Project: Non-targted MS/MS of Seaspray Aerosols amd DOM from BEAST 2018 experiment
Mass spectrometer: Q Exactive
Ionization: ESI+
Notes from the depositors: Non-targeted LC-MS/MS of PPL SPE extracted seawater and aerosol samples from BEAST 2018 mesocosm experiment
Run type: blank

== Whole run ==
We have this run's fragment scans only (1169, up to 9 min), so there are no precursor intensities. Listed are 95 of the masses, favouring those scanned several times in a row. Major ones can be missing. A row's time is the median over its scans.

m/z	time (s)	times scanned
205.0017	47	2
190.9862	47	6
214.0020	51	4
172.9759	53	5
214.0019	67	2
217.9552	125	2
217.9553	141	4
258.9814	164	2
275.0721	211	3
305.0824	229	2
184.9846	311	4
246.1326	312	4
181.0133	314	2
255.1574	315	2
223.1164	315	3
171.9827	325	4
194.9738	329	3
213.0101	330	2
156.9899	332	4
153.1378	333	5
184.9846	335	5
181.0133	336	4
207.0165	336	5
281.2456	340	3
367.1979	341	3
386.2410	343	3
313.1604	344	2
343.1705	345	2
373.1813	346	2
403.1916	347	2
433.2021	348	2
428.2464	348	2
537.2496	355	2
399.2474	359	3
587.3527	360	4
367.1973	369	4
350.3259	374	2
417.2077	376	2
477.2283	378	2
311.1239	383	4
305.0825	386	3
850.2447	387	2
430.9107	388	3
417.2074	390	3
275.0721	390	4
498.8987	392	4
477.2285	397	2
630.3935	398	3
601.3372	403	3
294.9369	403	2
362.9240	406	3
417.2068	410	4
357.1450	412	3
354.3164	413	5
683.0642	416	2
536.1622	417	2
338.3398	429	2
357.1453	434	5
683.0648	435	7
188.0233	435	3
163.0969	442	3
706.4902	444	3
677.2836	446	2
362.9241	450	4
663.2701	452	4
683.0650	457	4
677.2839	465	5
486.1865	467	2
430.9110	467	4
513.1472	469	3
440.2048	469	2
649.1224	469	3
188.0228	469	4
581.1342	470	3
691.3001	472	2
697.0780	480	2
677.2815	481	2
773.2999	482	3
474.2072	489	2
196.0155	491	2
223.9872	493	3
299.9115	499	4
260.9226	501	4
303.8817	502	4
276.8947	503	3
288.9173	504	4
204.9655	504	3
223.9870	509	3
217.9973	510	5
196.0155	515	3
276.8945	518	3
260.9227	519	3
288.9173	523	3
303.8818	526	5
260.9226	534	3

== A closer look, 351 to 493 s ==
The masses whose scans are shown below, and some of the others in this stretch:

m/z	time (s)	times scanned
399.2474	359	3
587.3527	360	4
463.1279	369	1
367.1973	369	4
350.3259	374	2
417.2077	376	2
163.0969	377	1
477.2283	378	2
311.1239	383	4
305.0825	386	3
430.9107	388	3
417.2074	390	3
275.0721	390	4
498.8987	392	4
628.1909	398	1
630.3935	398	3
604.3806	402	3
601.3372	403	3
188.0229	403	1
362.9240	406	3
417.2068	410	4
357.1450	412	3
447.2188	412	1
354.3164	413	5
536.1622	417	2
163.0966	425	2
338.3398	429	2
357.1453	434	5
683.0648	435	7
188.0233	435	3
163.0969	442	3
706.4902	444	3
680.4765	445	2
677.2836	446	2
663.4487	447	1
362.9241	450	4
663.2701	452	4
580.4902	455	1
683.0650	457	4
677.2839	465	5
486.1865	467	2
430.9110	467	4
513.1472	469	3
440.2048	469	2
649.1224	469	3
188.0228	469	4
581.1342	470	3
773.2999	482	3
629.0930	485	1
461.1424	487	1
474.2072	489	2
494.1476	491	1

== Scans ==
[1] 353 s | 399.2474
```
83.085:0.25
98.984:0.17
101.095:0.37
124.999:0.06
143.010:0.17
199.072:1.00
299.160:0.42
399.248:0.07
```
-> C18H39O7P, seen as [M+H]+. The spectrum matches Tri(butoxyethyl)phosphate, CCCCOCCOP(=O)(OCCOCCCC)OCCOCCCC (MSI level 2).
Annotated peaks: m/z 83.085 C6H11+; m/z 98.984 H4O4P+; m/z 101.095 C6H13O+; m/z 124.999 C2H6O4P+; m/z 143.010 C2H8O5P+; m/z 199.072 C6H16O5P+; m/z 299.160 C12H28O6P+; m/z 399.248 C18H40O7P+ precursor

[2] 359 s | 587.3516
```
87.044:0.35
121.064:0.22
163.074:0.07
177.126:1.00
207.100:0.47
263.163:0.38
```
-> [M+H]+ of C34H50O8: Cc1cc(CCC(=O)OCCOCCOCCOC(=O)CCc2cc(C)c(O)c(C(C)(C)C)c2)cc(C(C)(C)C)c1O. Estimated probability 0.92. Likely class: Benzene and substituted derivatives.
Chance of each structure for C34H50O8 [M+H]+: Cc1cc(CCC(=O)OCCOCCOCCOC(=O)CCc2cc(C)c(O)c(C(C)(C)C)c2)cc(C(C)(C)C)c1O: 92%; not listed: 8%
Annotated peaks: m/z 87.044 C4H7O2+; m/z 121.064 C8H9O+; m/z 163.074 C10H11O2+; m/z 177.126 C12H17O+; m/z 207.100 C12H15O3+; m/z 263.163 C16H23O3+

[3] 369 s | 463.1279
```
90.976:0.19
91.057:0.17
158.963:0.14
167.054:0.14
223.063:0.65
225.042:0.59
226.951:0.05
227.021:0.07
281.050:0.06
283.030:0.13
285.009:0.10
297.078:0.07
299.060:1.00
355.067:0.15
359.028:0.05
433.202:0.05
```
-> Likely siloxane background ion. Estimated probability 0.99.

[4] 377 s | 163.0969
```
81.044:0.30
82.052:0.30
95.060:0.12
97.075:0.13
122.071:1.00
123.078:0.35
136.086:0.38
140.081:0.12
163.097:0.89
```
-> Composition C8H11N4+; not identified further. Estimated probability 1.00.
Annotated peaks: m/z 81.044 C4H5N2+; m/z 95.060 C5H7N2+; m/z 97.075 C5H9N2+; m/z 122.071 C6H8N3+; m/z 123.078 C6H9N3+•; m/z 136.086 C7H10N3+; m/z 163.097 C8H11N4+ precursor

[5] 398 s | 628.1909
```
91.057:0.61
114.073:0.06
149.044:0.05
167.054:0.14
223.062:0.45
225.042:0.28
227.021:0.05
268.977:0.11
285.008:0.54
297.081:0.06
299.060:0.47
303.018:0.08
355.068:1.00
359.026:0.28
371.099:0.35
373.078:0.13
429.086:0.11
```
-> Likely siloxane background ion. Estimated probability 0.95.

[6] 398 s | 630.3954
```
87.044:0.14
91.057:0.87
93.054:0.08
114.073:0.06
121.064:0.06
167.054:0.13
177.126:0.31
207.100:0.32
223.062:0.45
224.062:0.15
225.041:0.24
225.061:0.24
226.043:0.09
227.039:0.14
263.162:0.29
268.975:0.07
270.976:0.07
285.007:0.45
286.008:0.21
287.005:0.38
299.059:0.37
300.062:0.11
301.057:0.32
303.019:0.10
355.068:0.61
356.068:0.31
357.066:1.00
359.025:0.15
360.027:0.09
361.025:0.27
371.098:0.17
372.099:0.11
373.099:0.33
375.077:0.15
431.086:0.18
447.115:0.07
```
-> Tentative composition C36H56NO8+. Some main peaks are unassigned, so the spectrum may be mixed.

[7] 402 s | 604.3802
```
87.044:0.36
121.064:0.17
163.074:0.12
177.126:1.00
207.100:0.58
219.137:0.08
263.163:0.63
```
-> Likely Cc1cc(CCC(=O)OCCOCCOCCOC(=O)CCc2cc(C)c(O)c(C(C)(C)C)c2)cc(C(C)(C)C)c1O (C34H50O8, [M+NH4]+). Estimated probability 0.85.
Chance of each structure for C34H50O8 [M+NH4]+: Cc1cc(CCC(=O)OCCOCCOCCOC(=O)CCc2cc(C)c(O)c(C(C)(C)C)c2)cc(C(C)(C)C)c1O: 85%; not listed: 15%
Annotated peaks: m/z 87.044 C4H7O2+; m/z 121.064 C8H9O+; m/z 163.074 C10H11O2+; m/z 177.126 C12H17O+; m/z 207.100 C12H15O3+; m/z 219.137 C14H19O2+; m/z 263.163 C16H23O3+

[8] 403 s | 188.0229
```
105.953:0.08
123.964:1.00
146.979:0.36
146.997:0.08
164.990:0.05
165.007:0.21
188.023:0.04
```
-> Reads as iron adduct ion (FeC5H12N2O2+). Estimated probability 0.81.

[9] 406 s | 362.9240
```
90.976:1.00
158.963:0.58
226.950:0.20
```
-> Likely salt cluster ion. Estimated probability 0.80.

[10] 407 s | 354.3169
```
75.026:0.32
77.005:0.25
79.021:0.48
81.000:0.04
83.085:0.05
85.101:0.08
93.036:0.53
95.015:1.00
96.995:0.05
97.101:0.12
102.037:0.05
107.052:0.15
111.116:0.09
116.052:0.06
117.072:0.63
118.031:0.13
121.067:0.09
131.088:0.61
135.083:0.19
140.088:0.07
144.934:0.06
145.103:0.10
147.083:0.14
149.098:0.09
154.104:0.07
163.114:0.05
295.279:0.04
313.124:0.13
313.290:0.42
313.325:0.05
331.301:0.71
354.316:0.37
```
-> No confident match or formula.

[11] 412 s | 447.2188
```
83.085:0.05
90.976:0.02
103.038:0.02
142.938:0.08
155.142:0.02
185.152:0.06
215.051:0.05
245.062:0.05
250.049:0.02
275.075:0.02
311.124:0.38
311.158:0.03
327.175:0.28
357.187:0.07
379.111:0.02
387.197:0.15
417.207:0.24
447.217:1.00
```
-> Tentative composition C19H36NaO10+. This ion alone may not settle the call. Estimated probability 0.79.
Annotated peaks: m/z 83.085 C6H11+; m/z 103.038 C4H7O3+; m/z 155.142 C10H19O+; m/z 185.152 C11H21O2+; m/z 215.051 C7H12NaO6+; m/z 245.062 C8H14NaO7+; m/z 327.175 C15H28NaO6+; m/z 387.197 C17H32NaO8+; m/z 417.207 C18H34NaO9+; m/z 447.217 C19H36NaO10+ precursor

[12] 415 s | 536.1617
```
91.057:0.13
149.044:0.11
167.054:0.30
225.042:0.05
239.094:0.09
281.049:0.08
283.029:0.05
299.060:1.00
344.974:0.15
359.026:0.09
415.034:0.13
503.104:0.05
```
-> Likely siloxane background ion. Estimated probability 0.95.

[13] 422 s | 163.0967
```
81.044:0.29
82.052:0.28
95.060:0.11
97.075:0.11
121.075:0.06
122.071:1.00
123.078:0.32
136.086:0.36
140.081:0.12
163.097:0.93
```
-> Composition C8H11N4+; not identified further. Estimated probability 1.00.
Annotated peaks: m/z 81.044 C4H5N2+; m/z 95.060 C5H7N2+; m/z 97.075 C5H9N2+; m/z 121.075 C7H9N2+; m/z 122.071 C6H8N3+; m/z 123.078 C6H9N3+•; m/z 136.086 C7H10N3+; m/z 163.097 C8H11N4+ precursor

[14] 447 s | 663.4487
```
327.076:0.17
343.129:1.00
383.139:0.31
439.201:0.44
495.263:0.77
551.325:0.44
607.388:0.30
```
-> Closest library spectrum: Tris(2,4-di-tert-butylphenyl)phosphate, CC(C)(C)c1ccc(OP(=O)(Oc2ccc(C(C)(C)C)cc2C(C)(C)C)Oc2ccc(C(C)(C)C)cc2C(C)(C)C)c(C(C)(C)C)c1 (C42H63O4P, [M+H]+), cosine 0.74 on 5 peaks; too weak to name it. Tentative formulas, best first: C42H64O4P+ 0.31. Neutral losses: C4H8 to 607.388.

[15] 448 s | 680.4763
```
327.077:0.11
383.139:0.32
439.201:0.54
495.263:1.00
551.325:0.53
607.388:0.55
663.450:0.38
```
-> Likely Tris(2,4-di-tert-butylphenyl)phosphate, CC(C)(C)c1ccc(OP(=O)(Oc2ccc(C(C)(C)C)cc2C(C)(C)C)Oc2ccc(C(C)(C)C)cc2C(C)(C)C)c(C(C)(C)C)c1 (C42H63O4P, [M+NH4]+). Estimated probability 0.74. Likely class: Organic phosphoric acids and derivatives.
Chance of each structure for C42H63O4P [M+NH4]+: Tris(2,4-di-tert-butylphenyl)phosphate, CC(C)(C)c1ccc(OP(=O)(Oc2ccc(C(C)(C)C)cc2C(C)(C)C)Oc2ccc(C(C)(C)C)cc2C(C)(C)C)c(C(C)(C)C)c1: 74%; not listed: 26%
Annotated peaks: m/z 383.139 C22H24O4P+; m/z 439.201 C26H32O4P+; m/z 495.263 C30H40O4P+; m/z 551.325 C34H48O4P+; m/z 607.388 C38H56O4P+; m/z 663.450 C42H64O4P+

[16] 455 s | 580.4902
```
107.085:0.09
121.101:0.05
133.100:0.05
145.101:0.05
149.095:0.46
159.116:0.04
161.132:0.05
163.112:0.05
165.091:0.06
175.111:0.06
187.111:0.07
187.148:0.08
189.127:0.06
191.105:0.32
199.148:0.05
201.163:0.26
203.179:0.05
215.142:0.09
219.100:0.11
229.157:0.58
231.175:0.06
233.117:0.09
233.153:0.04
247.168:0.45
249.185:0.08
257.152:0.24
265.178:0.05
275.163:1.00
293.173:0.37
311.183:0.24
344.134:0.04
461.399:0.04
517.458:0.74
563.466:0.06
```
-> Likely formula C35H62O5 ([M+NH4]+, ion C35H66NO5+). Estimated probability 0.98.
Annotated peaks: m/z 107.085 C8H11+; m/z 121.101 C9H13+; m/z 133.100 C10H13+; m/z 145.101 C11H13+; m/z 149.095 C10H13O+; m/z 159.116 C12H15+; m/z 161.132 C12H17+; m/z 163.112 C11H15O+; m/z 165.091 C10H13O2+; m/z 175.111 C12H15O+; m/z 187.111 C13H15O+; m/z 187.148 C14H19+; m/z 189.127 C13H17O+; m/z 191.105 C12H15O2+; m/z 199.148 C15H19+; m/z 201.163 C15H21+; m/z 203.179 C15H23+; m/z 215.142 C15H19O+; m/z 219.100 C13H15O3+; m/z 229.157 C16H21O+; m/z 233.117 C14H17O3+; m/z 233.153 C15H21O2+; m/z 247.168 C16H23O2+; m/z 249.185 C16H25O2+; m/z 257.152 C17H21O2+; m/z 265.178 C16H25O3+; m/z 275.163 C17H23O3+; m/z 293.173 C17H25O4+; m/z 311.183 C17H27O5+; m/z 517.458 C34H61O3+; m/z 563.466 C35H63O5+

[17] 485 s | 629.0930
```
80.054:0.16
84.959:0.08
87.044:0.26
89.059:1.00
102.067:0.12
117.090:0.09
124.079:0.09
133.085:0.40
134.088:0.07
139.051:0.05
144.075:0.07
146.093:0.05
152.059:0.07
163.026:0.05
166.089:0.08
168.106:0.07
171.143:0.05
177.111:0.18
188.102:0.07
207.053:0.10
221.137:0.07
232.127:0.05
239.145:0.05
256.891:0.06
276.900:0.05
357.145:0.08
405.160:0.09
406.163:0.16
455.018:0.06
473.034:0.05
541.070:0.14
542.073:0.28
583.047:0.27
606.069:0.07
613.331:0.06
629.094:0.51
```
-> Not annotated.

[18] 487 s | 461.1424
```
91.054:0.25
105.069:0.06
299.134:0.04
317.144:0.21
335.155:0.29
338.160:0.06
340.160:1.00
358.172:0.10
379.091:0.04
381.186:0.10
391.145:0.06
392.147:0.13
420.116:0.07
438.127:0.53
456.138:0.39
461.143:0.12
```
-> Neutral losses: SO3 to 381.186.

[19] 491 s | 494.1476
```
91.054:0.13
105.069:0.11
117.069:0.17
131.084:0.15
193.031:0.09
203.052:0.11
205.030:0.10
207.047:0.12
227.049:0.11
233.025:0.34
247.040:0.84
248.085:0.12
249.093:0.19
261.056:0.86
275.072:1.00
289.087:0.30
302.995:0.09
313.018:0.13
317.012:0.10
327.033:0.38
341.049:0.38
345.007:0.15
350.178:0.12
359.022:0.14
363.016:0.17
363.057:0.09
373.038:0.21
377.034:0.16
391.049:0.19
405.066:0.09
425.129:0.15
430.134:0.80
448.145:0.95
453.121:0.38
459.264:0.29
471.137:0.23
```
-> No confident match or formula.

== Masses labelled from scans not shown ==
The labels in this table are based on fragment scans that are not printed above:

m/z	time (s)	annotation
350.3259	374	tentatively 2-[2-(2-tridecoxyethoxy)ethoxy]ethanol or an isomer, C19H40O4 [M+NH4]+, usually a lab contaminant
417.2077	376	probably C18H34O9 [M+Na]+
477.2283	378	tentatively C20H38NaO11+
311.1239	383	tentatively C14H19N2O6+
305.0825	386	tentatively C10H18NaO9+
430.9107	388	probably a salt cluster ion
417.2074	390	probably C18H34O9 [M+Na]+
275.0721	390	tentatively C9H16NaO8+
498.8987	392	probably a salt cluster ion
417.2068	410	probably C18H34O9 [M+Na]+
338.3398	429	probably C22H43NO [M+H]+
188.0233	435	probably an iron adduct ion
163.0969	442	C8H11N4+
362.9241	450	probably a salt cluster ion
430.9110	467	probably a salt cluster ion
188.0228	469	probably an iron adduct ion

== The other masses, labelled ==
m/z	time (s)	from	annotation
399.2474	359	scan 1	putatively Tri(butoxyethyl)phosphate, C18H39O7P [M+H]+, usually a lab contaminant
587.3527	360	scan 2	Cc1cc(CCC(=O)OCCOCCOCCOC(=O)CCc2cc(C)c(O)c(C(C)(C)C)c2)cc(C(C)(C)C)c1O, C34H50O8 [M+H]+, usually a lab contaminant
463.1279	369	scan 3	probably a siloxane background ion
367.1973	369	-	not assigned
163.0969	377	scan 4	C8H11N4+
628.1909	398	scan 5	probably a siloxane background ion
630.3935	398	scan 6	tentatively C36H56NO8+ (the spectrum may be mixed)
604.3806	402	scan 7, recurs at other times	likely Cc1cc(CCC(=O)OCCOCCOCCOC(=O)CCc2cc(C)c(O)c(C(C)(C)C)c2)cc(C(C)(C)C)c1O, C34H50O8 [M+NH4]+, usually a lab contaminant (perhaps background, or a peak's tail)
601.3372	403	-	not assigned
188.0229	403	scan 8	probably an iron adduct ion
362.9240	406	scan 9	probably a salt cluster ion
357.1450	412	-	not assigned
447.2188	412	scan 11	tentatively C19H36NaO10+
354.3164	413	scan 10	not assigned
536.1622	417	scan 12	probably a siloxane background ion
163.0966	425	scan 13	C8H11N4+
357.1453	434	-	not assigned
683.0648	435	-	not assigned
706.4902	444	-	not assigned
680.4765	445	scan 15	likely Tris(2,4-di-tert-butylphenyl)phosphate, C42H63O4P [M+NH4]+, usually a lab contaminant
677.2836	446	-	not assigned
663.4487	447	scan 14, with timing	probably [M+H]+ of the molecule that gives 680.4765 (likely Tris(2,4-di-tert-butylphenyl)phosphate), usually a lab contaminant
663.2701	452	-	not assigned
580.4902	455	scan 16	probably C35H62O5 [M+NH4]+
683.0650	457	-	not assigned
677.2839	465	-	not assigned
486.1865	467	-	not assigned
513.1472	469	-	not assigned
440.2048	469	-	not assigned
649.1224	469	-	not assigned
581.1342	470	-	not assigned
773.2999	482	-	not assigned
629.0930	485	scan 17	not assigned
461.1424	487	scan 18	not assigned
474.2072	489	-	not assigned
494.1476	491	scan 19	not assigned

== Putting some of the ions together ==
- At 445 s, 2 masses probably come from one molecule, likely Tris(2,4-di-tert-butylphenyl)phosphate (C42H63O4P), usually a lab contaminant: 680.4765 [M+NH4]+ and 663.4487 [M+H]+.